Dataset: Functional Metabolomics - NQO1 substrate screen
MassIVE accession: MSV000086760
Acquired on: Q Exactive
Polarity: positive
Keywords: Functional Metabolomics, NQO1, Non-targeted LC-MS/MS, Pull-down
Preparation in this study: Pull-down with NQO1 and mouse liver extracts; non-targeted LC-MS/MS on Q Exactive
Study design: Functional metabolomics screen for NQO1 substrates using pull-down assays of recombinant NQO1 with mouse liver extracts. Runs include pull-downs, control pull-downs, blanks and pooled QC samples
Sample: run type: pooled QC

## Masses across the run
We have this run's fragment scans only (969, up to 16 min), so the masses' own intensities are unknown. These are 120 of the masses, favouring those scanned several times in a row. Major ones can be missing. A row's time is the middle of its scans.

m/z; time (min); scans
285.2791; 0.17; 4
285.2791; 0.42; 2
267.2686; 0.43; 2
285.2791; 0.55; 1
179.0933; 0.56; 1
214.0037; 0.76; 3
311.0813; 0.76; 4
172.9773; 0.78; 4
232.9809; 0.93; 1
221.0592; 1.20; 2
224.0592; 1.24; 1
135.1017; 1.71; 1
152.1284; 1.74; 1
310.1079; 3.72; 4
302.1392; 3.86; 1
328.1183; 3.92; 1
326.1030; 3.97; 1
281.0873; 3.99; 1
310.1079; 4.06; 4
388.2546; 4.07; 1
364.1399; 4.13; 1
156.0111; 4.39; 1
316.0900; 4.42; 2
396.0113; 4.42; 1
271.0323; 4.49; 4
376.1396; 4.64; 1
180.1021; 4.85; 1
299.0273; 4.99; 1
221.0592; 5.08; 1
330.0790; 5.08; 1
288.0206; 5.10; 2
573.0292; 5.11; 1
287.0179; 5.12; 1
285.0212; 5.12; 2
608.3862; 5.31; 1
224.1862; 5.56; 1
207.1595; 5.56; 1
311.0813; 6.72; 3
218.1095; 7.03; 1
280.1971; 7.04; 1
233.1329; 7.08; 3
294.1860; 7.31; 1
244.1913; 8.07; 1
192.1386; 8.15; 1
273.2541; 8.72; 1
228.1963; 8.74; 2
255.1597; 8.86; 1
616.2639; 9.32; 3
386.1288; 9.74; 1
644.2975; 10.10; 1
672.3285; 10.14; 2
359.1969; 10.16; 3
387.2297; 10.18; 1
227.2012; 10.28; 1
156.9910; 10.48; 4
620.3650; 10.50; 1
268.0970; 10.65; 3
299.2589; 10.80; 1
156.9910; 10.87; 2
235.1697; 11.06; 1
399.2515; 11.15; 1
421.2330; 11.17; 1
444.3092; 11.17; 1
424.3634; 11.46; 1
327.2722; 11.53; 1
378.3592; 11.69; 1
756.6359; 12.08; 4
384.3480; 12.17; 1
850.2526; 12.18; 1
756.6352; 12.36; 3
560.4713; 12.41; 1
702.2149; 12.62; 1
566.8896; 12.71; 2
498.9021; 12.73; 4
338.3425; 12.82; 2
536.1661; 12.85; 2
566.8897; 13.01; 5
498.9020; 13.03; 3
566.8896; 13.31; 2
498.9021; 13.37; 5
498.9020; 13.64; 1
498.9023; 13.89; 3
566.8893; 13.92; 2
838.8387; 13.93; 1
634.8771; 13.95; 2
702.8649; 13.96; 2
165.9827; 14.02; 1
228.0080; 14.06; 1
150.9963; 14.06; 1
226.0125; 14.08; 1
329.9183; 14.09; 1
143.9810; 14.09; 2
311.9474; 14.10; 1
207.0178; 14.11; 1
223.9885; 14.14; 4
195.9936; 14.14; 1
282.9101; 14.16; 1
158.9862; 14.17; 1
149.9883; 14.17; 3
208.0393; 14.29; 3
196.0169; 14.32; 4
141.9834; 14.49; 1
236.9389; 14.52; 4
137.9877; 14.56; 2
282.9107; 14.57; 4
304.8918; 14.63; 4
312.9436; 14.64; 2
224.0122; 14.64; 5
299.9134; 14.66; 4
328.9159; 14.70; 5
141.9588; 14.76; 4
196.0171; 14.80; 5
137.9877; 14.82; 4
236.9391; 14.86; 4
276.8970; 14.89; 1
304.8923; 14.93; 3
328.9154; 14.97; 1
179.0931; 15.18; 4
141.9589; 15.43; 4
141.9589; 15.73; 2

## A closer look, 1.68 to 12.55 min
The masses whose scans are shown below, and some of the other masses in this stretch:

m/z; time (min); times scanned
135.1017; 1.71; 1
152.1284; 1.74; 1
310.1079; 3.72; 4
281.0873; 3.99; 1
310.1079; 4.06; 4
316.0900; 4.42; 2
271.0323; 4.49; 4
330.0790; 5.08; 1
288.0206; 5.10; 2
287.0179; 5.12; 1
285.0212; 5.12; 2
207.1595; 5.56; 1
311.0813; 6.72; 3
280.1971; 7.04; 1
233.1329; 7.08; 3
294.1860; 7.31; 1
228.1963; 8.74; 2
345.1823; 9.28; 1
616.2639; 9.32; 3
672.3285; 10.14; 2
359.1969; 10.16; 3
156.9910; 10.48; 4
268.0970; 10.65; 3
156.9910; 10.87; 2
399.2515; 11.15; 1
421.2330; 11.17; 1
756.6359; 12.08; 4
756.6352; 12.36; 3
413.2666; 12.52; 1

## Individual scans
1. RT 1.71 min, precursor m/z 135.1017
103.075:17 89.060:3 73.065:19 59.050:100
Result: Neutral losses: CH4O to 103.075. Assigned ions: 103.075 C5H11O2+, 73.065 C4H9O+, 59.050 C3H7O+. [M+H]+ of C6H14O3, probably Diglyme, COCCOCCOC. Class: Organooxygen compounds.
Structure candidates for C6H14O3 [M+H]+, most likely first: Diglyme, COCCOCCOC (74%); 1,2,6-Hexanetriol, OCCCCC(O)CO (3%); none of these (23%)

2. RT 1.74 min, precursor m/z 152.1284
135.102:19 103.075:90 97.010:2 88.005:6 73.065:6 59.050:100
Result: Comes out with scan 1, and together they fit one molecule, C6H14O3, as [M+H]+ there and [M+NH4]+ here. Neutral losses: NH3 to 135.102. Fragment formulas: 135.102 C6H15O3+, 103.075 C5H11O2+, 59.050 C3H7O+. [M+NH4]+ of C6H14O3, probably Diglyme, COCCOCCOC. Class: Organooxygen compounds.
Structure candidates for C6H14O3 [M+NH4]+, most likely first: Diglyme, COCCOCCOC (82%); none of these (18%)

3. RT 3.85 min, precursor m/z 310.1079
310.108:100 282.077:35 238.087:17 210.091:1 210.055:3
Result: Neutral losses: C2H4 to 282.077. Assigned ions: 282.077 C16H12NO4+, 238.087 C15H12NO2+, 210.055 C13H8NO2+. Best ion formula, uncertain: C18H16NO4+.

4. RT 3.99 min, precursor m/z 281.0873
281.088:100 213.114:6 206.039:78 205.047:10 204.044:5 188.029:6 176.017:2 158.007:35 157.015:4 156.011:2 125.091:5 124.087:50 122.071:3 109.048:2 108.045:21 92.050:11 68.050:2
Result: No annotation.

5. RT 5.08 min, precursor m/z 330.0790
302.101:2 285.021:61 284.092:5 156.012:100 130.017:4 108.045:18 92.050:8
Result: Neutral losses: C2H7N to 285.021. Ranked ion formulas (unconfirmed): C9H20N3O6S2+ 0.61. The first would be C9H19N3O6S2 as [M+H]+. Under C9H20N3O6S2+: assigned product ions: 285.021 C7H13N2O6S2+, 156.012 C6H6NO2S+, 108.045 C6H6NO+.

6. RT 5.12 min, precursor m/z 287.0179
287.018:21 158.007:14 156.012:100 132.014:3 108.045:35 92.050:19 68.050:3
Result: No confident match or formula.

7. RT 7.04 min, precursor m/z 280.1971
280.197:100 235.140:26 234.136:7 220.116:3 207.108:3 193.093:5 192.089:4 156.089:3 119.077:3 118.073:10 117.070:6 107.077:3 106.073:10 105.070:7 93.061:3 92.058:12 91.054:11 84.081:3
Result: Neutral losses: C2H7N to 235.140.

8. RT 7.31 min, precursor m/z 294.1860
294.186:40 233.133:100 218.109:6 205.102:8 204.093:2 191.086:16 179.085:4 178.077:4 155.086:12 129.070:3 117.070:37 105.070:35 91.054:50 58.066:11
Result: Fragment formulas: 233.133 C18H17+, 191.086 C15H11+, 155.086 C12H11+, 117.070 C9H9+, 105.070 C8H9+, 91.054 C7H7+. [M+H]+ of C20H23NO, probably Amitriptylinoxide, C[N+](C)([O-])CCC=C1c2ccccc2CCc2ccccc21. Class: Dibenzocycloheptenes.
Structure candidates for C20H23NO [M+H]+, most likely first: Amitriptylinoxide, C[N+](C)([O-])CCC=C1c2ccccc2CCc2ccccc21 (82%); none of these (18%)

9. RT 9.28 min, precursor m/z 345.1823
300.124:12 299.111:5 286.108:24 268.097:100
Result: Neutral losses: C2H7N to 300.124, C3H9N to 286.108. Assigned ions: 286.108 C16H16NO4+, 268.097 C16H14NO3+. Best ion formula, uncertain: C19H25N2O4+.
Structure candidates for C19H21NO4 [M+NH4]+, most likely first: CCCOC(=O)c1cccc(N2C(=O)C3C4CCC(C4)C3C2=O)c1 (12%); CC(C)OC(=O)c1cccc(N2C(=O)C3C4CCC(C4)C3C2=O)c1 (8%); CC(C)OC(=O)c1cc2cc3c4c(c2oc1=O)CCCN4CCC3 (4%); none of these (76%)

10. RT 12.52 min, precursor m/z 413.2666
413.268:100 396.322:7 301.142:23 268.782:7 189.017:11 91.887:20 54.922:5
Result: Fragment formulas: 301.142 C16H22NaO4+, 189.017 C8H6NaO4+. Tentatively Dioctyl Phthalate, CCCCCCCCOC(=O)c1ccccc1C(=O)OCCCCCCCC or a related isomer (C24H38O4, [M+Na]+).

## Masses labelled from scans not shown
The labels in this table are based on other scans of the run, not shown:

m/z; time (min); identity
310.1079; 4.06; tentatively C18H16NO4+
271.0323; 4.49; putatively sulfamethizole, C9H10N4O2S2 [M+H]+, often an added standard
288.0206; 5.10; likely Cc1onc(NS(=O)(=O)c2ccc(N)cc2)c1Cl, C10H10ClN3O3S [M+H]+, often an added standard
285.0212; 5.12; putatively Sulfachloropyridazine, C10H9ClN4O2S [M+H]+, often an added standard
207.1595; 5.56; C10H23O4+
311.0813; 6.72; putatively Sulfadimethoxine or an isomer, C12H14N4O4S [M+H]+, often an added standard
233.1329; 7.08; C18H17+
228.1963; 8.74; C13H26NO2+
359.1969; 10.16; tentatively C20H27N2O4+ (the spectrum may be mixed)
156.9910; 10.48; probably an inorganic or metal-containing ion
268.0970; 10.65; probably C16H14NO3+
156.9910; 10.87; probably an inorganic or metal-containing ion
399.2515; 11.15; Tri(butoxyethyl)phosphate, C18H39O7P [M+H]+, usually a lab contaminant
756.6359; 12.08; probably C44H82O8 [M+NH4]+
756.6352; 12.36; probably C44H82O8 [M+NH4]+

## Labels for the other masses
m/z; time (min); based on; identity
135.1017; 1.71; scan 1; likely Diglyme, C6H14O3 [M+H]+, usually a lab contaminant
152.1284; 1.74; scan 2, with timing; probably [M+NH4]+ of the molecule that gives 135.1017 (likely Diglyme), usually a lab contaminant
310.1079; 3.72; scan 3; tentatively C18H16NO4+
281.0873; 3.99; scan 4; unlabelled
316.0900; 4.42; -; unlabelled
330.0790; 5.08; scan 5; unlabelled
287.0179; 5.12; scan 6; unlabelled
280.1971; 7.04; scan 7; unlabelled
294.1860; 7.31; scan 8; likely Amitriptylinoxide, C20H23NO [M+H]+
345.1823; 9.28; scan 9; tentatively C19H25N2O4+
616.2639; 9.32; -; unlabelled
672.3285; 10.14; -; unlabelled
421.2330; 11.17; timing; probably [M+Na]+ of the molecule that gives 399.2515 (Tri(butoxyethyl)phosphate), usually a lab contaminant
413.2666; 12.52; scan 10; tentatively Dioctyl Phthalate or an isomer, C24H38O4 [M+Na]+, usually a lab contaminant

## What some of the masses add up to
- At 1.71 min, 2 masses probably come from one molecule, likely Diglyme (C6H14O3), usually a lab contaminant: 135.1017 [M+H]+ and 152.1284 [M+NH4]+.
- At 11.15 min, 2 masses probably come from one molecule, Tri(butoxyethyl)phosphate (C18H39O7P), usually a lab contaminant: 399.2515 [M+H]+ and 421.2330 [M+Na]+.